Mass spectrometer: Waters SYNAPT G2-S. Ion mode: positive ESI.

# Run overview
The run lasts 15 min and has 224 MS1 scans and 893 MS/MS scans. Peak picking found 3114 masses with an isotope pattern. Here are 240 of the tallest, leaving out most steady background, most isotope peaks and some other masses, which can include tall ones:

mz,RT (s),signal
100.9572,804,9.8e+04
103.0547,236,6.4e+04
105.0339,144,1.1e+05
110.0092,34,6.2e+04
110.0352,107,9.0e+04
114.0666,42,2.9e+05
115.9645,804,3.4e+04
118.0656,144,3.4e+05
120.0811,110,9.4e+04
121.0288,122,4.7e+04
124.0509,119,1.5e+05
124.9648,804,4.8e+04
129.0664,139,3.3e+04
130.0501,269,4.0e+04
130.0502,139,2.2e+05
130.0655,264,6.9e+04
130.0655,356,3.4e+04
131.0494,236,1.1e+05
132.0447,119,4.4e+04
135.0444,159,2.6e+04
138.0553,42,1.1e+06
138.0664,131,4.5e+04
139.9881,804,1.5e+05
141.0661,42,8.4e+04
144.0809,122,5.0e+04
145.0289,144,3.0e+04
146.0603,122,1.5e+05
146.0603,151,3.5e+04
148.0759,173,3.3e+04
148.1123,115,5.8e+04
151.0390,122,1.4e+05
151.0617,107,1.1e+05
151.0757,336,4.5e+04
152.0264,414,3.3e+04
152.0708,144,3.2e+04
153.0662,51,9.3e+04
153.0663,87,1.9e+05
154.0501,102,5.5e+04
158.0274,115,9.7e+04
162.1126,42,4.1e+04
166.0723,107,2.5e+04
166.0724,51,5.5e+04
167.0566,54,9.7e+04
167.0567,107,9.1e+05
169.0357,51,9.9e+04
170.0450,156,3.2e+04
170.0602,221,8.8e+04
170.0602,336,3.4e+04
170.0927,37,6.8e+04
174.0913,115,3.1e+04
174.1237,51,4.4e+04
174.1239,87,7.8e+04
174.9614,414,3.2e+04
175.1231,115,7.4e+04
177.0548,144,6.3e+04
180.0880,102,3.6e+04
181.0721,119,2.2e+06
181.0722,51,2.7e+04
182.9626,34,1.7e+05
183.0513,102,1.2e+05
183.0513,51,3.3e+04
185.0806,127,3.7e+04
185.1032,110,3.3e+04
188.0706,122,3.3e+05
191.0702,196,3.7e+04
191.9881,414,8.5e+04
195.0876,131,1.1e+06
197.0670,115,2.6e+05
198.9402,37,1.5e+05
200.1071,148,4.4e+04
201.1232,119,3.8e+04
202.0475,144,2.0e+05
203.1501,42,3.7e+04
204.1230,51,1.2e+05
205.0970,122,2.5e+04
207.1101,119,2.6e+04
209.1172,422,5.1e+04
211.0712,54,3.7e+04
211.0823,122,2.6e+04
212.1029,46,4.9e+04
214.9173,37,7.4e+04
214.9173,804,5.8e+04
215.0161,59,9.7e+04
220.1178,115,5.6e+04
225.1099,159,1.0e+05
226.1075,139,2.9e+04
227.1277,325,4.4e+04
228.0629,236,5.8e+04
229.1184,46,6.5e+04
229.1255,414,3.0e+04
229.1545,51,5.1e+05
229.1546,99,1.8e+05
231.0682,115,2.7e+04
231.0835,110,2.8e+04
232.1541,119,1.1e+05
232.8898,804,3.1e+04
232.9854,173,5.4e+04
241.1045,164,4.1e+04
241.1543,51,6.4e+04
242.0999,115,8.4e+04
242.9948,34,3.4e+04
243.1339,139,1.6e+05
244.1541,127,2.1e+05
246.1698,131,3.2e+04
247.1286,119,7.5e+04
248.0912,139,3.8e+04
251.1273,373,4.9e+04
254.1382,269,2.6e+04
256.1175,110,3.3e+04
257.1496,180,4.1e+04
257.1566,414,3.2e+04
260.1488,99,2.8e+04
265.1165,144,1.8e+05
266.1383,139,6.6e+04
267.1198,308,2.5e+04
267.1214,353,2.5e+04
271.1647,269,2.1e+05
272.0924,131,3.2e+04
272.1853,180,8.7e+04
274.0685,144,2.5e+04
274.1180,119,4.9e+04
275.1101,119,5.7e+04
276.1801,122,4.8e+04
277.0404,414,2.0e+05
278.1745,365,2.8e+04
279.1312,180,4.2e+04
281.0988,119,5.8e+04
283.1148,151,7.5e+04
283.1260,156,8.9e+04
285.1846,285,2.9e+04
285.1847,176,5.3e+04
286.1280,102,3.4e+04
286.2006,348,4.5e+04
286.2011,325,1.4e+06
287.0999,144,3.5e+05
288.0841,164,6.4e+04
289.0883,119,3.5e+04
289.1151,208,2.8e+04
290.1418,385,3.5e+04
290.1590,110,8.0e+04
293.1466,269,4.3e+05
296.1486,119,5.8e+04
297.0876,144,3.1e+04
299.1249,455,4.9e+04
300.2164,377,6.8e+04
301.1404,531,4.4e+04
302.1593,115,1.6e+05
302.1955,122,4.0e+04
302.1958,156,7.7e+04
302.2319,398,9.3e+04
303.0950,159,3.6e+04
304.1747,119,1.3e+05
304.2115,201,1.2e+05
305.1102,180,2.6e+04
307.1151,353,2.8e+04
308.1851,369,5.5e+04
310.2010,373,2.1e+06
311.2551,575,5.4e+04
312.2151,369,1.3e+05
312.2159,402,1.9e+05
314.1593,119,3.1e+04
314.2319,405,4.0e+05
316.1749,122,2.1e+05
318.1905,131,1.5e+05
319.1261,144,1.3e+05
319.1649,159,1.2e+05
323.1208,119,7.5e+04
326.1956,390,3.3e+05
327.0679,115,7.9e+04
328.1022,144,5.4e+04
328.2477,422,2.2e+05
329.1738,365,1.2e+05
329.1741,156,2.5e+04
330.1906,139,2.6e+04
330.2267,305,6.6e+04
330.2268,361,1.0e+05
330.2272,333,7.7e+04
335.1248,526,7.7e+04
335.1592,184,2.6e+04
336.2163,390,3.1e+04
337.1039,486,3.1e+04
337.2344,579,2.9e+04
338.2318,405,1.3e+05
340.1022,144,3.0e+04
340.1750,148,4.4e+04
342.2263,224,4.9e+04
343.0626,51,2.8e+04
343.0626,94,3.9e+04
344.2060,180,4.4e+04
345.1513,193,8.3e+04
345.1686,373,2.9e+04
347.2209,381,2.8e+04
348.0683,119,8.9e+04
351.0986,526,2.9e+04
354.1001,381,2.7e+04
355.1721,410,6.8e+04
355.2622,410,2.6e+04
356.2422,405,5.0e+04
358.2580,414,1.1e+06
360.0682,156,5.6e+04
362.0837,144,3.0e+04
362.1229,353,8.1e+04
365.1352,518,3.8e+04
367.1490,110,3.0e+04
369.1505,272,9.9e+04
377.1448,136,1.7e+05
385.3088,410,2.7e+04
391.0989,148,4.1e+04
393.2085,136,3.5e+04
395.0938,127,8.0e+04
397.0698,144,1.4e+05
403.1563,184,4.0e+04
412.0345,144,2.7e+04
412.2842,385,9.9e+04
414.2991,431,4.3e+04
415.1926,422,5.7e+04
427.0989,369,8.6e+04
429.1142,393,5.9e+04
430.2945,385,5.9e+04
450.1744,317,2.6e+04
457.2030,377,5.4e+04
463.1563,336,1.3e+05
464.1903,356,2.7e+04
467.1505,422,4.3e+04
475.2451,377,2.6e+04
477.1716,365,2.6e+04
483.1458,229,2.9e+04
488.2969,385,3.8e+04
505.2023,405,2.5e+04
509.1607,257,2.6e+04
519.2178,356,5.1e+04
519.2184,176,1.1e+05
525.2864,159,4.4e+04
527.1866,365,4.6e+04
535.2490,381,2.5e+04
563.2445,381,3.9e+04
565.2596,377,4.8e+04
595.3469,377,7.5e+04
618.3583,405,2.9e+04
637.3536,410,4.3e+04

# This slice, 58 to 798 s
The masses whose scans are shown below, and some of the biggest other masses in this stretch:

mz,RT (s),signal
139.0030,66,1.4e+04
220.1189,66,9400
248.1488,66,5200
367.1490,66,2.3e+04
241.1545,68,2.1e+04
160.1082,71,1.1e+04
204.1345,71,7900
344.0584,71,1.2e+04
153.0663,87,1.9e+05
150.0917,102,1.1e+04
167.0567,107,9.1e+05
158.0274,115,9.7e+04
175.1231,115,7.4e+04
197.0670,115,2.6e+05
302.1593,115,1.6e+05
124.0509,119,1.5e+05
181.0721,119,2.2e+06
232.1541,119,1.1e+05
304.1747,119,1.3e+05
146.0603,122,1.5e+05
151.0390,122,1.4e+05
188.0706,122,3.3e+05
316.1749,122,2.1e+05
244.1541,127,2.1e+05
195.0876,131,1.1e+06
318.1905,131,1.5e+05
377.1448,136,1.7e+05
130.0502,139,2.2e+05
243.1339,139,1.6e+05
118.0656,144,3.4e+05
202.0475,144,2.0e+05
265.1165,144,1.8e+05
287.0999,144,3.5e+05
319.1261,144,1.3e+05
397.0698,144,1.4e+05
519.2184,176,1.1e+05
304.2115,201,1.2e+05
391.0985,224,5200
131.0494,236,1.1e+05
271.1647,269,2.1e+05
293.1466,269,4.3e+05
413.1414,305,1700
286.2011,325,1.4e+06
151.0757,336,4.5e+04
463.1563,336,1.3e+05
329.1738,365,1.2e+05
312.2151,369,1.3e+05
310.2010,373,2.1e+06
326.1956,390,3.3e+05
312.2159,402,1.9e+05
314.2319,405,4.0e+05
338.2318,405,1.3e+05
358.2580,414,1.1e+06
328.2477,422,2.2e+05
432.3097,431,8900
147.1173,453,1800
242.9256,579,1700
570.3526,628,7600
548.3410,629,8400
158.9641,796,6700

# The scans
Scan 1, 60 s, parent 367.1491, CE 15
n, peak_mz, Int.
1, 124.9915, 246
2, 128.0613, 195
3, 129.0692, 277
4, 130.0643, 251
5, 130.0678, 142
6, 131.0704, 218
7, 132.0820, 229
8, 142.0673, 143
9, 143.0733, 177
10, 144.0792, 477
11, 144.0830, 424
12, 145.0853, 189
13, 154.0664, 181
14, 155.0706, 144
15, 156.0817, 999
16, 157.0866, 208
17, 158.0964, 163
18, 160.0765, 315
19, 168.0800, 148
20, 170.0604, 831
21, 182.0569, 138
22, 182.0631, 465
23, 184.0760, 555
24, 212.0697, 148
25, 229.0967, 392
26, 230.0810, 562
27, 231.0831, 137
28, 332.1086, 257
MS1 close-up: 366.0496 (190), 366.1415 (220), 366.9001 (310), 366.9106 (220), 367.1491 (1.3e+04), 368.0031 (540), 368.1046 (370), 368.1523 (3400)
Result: Possibly a dimer of the ion at 184.0760. Low-mass fragments fit 158.0964 C11H12N+, 156.0817 C11H10N+, 132.0820 C9H10N+. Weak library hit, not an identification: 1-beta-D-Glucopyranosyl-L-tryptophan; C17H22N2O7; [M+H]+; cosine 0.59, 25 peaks.

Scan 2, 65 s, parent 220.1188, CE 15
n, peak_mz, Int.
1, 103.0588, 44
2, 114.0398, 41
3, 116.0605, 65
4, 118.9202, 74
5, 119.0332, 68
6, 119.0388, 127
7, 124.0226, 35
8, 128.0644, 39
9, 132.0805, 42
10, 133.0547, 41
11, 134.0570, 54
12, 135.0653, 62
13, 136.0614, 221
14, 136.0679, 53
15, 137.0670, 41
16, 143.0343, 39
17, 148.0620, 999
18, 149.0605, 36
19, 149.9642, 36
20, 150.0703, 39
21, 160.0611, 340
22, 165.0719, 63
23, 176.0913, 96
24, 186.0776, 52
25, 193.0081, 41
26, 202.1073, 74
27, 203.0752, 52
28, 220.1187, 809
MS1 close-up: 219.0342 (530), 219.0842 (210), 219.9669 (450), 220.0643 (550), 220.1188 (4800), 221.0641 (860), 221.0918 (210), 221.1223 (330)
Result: [M+H]+ of C10H13N5O; a weak lead is Zeatin, CC(=CCNc1nc[nH]c2ncnc1-2)CO or something close to it. Estimated probability 0.60. Class: Imidazopyrimidines.
Ranked candidates for C10H13N5O [M+H]+:
Zeatin, CC(=CCNc1nc[nH]c2ncnc1-2)CO (0.48)
CC1(C)OC1CNc1ncnc2nc[nH]c12 (in silico) (0.07)
3-ethyl-1-(7H-purin-6-yl)azetidin-3-ol, CCC1(O)CN(c2ncnc3nc[nH]c23)C1 (0.04)
something else (0.41)

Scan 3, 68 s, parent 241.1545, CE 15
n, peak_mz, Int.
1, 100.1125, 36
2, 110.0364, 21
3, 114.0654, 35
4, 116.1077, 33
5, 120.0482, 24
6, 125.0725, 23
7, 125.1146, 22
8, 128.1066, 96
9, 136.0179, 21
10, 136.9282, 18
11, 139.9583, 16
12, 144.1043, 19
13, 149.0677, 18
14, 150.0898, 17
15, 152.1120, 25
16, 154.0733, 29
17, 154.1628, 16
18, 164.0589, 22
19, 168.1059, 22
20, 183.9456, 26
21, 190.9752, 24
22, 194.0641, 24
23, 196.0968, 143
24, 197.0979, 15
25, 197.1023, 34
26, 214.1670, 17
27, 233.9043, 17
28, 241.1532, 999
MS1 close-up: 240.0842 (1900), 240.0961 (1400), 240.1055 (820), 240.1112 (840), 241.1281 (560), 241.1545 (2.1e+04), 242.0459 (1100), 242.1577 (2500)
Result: Mass differences fit C2H7N to 196.0968. Tentative composition C12H21N2O3+. A better scan would help confirm this.

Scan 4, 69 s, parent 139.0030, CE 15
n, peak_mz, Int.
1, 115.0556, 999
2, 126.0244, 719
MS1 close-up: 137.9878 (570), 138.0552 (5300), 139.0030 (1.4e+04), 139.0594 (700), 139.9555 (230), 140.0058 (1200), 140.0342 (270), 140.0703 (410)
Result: Tentative composition C6H3O4+. Another ion of the same compound would help confirm this. Some main peaks are unassigned, so the spectrum may be mixed.

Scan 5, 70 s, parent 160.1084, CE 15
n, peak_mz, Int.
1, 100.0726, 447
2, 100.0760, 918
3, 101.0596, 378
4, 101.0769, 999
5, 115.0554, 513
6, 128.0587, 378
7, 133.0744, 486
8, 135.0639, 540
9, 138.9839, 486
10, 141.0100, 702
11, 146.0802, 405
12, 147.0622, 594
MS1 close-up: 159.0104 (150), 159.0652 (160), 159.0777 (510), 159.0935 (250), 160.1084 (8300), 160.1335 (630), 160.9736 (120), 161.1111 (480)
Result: Tentative composition C6H14N3O2+. A better scan would help confirm this. Some main peaks are unassigned, so the spectrum may be mixed.

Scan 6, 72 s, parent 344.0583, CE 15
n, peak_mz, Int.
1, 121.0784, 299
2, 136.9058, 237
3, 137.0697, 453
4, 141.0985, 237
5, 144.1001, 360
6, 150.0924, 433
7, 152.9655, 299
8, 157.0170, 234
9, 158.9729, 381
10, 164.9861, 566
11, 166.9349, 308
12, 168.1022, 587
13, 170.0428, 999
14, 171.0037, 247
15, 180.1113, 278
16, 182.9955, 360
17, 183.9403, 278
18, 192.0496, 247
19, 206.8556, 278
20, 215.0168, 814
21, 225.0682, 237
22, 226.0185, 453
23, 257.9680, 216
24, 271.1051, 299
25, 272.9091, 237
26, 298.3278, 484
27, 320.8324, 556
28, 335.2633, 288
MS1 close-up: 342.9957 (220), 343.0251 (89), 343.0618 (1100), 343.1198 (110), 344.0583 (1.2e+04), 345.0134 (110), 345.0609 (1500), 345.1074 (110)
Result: Mass differences fit C5H7NO3 to 215.0168. Tentative composition C11H15NNaO10+. This spectrum alone may not be enough to confirm it. Some main peaks are unassigned, so the spectrum may be mixed.

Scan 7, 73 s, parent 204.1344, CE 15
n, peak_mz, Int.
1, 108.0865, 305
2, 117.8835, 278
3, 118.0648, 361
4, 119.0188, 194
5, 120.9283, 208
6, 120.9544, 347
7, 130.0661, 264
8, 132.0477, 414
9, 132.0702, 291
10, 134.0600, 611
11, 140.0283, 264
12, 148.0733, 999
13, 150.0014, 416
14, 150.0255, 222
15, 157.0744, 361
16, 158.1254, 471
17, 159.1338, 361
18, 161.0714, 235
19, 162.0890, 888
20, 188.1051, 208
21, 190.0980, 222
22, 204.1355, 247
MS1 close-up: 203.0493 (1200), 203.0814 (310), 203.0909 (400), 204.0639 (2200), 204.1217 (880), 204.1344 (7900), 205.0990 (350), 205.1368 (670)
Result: Mass differences fit C4H8 to 148.0733. Tentative composition C8H18N3O3+. This spectrum alone may not be enough to confirm it. Some main peaks are unassigned, so the spectrum may be mixed.

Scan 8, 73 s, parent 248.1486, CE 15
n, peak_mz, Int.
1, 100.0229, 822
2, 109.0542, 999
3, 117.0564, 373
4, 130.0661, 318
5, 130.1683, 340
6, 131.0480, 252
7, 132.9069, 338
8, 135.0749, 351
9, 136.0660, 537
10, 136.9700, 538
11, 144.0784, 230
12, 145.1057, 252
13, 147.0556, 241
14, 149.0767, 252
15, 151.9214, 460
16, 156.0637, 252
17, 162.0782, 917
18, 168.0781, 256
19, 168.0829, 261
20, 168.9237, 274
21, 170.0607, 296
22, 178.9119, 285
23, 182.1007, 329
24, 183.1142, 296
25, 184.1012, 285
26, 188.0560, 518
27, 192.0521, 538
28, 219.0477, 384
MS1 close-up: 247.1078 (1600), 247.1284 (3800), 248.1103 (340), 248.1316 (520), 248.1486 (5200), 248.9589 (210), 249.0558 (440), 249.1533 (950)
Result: Low-mass fragments fit 130.0661 C9H8N+. Possible markers: 130.0661 (indole methylene).

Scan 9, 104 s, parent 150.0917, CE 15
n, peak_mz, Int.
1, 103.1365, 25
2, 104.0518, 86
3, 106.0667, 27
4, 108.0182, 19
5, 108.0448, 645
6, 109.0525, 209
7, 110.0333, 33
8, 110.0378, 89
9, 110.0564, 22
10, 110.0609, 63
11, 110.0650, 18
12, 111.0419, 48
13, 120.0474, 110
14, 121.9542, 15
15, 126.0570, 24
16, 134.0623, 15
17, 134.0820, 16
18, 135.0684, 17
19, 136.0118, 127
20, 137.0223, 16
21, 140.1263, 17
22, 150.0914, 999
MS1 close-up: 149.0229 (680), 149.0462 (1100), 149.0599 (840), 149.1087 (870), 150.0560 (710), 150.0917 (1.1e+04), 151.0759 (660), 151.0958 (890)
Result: Ion formula C9H12NO+; adduct and structure open. Estimated probability 0.93.
Ranked candidates for C9H11NO [M+H]+:
4-(prop-2-enylamino)phenol, C=CCNc1ccc(O)cc1 (0.14)
4-(cyclopropylamino)phenol, Oc1ccc(NC2CC2)cc1 (0.05)
something else (0.81)

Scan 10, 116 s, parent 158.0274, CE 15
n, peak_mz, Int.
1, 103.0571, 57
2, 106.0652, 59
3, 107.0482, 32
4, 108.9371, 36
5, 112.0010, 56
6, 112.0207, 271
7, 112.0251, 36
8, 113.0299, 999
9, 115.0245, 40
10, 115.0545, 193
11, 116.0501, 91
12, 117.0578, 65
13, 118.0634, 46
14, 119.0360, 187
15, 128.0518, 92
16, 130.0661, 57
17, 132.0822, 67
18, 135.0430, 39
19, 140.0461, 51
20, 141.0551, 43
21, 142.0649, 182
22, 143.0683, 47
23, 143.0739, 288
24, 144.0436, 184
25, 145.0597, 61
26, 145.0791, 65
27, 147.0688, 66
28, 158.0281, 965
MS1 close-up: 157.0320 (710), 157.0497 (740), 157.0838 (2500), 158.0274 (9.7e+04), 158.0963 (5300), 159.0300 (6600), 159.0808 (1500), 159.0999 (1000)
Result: C6H8NO2S+; most likely C6H7NO2S as [M+H]+. No structure assigned. Estimated probability 0.92.
Ranked candidates for C6H7NO2S [M+H]+:
Cc1ncsc1CC(=O)O (0.19)
something else (0.81)

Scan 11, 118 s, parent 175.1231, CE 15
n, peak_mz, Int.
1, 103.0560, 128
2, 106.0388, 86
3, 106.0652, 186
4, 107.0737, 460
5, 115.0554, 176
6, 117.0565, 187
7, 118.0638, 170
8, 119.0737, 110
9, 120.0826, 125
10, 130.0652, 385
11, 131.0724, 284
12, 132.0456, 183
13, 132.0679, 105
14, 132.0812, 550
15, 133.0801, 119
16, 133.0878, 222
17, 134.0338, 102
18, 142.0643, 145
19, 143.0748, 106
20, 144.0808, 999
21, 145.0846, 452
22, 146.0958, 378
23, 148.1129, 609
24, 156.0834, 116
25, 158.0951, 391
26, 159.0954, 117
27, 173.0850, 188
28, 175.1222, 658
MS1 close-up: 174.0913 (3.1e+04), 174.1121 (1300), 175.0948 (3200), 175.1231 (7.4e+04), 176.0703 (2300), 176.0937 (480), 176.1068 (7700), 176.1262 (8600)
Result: C11H15N2+; most likely C11H14N2 as [M+H]+. No structure assigned. Estimated probability 0.72.

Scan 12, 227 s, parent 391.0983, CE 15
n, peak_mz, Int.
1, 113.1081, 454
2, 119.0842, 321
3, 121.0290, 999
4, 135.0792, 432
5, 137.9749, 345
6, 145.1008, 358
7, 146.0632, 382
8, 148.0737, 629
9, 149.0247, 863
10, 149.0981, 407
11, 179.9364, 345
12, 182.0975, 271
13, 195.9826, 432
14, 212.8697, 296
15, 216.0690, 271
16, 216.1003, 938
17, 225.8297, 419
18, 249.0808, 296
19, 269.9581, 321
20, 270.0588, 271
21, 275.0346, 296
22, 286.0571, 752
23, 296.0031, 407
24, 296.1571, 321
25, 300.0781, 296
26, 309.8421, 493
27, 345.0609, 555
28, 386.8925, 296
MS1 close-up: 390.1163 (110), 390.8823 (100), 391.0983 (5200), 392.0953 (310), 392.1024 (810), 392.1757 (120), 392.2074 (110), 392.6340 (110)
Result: Low-mass fragments fit 113.1081 C6H13N2+. Formula candidates: C17H20N4O3PS+ 0.15; C18H20ClN4O2S+ 0.10.

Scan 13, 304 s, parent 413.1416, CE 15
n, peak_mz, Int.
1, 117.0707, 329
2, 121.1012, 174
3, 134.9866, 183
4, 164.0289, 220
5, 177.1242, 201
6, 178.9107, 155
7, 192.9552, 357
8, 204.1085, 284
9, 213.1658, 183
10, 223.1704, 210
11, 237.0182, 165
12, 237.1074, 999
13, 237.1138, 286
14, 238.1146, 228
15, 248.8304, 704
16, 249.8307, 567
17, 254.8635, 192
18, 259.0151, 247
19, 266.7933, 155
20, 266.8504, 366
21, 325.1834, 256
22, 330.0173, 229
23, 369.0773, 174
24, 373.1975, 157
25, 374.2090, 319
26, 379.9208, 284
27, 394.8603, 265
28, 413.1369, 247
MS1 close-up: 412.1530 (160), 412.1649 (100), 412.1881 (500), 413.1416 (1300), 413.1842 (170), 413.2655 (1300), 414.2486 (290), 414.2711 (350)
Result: Low-mass fragments fit 121.1012 C9H13+, 117.0707 C9H9+. The spectrum may be mixed.

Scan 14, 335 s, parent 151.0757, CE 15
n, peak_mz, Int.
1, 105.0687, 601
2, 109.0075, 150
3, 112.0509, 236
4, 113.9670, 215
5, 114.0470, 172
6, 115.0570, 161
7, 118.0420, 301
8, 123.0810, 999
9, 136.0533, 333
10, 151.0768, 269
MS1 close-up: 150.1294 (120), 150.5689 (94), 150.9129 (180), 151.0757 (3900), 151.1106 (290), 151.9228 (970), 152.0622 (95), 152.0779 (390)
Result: Ion formula C9H11O2+; adduct and structure open. Estimated probability 0.92.

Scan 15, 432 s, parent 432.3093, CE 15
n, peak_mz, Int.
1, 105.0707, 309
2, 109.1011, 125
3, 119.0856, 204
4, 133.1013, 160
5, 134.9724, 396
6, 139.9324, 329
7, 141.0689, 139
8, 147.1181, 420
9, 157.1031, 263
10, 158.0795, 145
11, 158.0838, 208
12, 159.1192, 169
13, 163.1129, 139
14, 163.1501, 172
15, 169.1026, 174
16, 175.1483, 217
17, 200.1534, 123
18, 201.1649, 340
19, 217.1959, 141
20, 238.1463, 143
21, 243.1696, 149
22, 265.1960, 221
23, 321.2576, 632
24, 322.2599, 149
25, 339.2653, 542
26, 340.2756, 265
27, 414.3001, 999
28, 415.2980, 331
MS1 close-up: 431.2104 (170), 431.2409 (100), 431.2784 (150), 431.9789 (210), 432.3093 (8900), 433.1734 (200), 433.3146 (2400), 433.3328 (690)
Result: Ion formula C26H42NO4+; adduct and structure open. Estimated probability 0.99.

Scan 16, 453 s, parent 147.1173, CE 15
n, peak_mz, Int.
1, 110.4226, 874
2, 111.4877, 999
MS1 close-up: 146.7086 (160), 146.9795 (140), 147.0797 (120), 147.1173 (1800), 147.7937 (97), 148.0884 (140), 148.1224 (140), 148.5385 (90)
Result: Tentative composition C11H15+. Possibly formed in the source. Some main peaks are unassigned, so the spectrum may be mixed. The spectrum may be mixed.

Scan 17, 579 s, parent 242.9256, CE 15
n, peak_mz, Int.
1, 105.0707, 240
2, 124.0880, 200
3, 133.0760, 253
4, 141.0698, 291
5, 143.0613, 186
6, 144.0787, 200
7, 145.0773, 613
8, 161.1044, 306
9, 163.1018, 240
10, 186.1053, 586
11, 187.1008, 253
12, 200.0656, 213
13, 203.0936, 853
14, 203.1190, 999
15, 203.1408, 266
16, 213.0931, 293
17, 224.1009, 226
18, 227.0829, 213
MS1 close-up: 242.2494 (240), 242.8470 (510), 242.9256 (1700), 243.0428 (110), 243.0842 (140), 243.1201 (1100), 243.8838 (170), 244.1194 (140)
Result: No confident match or formula. The spectrum may be mixed.

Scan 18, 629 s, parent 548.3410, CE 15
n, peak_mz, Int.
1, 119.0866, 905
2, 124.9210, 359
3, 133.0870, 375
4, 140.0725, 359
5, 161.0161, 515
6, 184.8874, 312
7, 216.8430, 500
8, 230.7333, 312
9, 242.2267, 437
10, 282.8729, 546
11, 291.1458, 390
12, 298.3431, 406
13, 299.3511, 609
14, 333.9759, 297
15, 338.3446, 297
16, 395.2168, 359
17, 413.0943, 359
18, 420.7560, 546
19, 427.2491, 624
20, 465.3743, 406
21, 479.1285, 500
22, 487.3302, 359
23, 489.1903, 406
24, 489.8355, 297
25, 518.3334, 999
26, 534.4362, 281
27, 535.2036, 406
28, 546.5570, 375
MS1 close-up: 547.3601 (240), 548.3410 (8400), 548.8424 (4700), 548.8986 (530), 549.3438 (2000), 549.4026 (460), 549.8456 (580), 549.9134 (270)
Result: Mass differences fit CH2O to 518.3334. Low-mass fragments fit 119.0866 C9H11+.

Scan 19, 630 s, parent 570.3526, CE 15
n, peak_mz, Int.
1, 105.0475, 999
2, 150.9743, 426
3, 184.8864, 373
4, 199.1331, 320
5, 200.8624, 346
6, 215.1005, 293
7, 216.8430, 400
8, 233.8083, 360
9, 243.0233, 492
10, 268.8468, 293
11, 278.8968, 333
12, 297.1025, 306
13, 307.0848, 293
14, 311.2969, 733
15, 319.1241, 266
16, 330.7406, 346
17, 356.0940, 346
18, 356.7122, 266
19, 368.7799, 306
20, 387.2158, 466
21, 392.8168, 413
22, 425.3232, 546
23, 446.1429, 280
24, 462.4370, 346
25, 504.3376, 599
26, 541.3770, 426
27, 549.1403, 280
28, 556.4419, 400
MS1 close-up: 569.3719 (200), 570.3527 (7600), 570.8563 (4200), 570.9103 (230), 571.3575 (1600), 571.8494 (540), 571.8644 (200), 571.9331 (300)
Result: Formula candidates: C30H53NO7P+ 0.09.

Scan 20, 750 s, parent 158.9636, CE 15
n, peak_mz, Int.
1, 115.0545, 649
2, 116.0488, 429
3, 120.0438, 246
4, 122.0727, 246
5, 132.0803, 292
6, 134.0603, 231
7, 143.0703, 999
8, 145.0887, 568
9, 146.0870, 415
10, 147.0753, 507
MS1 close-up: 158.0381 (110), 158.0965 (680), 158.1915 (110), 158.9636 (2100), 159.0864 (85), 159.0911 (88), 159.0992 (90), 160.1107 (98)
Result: Not annotated.

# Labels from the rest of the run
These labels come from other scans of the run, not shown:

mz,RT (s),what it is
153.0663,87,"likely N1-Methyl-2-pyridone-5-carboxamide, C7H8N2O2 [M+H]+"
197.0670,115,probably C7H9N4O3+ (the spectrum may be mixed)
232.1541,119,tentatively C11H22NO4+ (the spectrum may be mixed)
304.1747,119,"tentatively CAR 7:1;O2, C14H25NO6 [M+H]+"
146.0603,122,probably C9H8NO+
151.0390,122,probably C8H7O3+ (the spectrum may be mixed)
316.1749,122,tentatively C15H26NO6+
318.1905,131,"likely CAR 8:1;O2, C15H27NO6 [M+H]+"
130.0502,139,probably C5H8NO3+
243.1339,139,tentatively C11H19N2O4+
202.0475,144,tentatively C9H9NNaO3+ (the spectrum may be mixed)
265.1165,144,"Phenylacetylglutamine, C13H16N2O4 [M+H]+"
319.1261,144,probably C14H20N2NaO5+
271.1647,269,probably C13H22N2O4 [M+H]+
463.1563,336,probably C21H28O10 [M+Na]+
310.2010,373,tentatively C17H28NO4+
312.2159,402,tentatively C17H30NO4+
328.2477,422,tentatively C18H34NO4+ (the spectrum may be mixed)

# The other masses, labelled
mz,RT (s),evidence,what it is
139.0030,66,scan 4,tentatively C6H3O4+ (the spectrum may be mixed)
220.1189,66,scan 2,"tentatively Zeatin or an isomer, C10H13N5O [M+H]+"
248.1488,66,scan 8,unknown
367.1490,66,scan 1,unknown
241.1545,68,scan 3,tentatively C12H21N2O3+
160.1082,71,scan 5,tentatively C6H14N3O2+ (the spectrum may be mixed)
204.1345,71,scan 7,tentatively C8H18N3O3+ (the spectrum may be mixed)
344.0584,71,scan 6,tentatively C11H15NNaO10+ (the spectrum may be mixed)
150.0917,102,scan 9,C9H12NO+
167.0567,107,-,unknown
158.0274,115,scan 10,probably C6H7NO2S [M+H]+
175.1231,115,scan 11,probably C11H14N2 [M+H]+
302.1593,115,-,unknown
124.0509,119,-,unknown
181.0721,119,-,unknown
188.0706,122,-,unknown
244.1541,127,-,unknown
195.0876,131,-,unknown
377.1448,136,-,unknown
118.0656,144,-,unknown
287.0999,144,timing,probably [M+Na]+ of the molecule that gives 265.1165 (Phenylacetylglutamine)
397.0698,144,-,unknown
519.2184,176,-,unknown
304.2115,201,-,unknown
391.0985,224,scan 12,unknown
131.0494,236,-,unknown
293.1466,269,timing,probably [M+Na]+ of the molecule that gives 271.1647 (C13H22N2O4)
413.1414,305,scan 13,unknown
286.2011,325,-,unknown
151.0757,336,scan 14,C9H11O2+
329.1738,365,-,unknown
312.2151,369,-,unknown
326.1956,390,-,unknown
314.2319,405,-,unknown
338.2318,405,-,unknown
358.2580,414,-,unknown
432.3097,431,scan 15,C26H42NO4+
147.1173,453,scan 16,tentatively C11H15+ (the spectrum may be mixed)
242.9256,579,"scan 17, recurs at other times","unknown (perhaps background, or a peak's tail)"
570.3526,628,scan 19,unknown
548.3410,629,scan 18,unknown
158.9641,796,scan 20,unknown

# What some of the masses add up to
- At 144 s, 2 masses probably come from one molecule, Phenylacetylglutamine (C13H16N2O4): 265.1165 [M+H]+ and 287.0999 [M+Na]+.
- At 269 s, 2 masses probably come from one molecule, C13H22N2O4: 271.1647 [M+H]+ and 293.1466 [M+Na]+.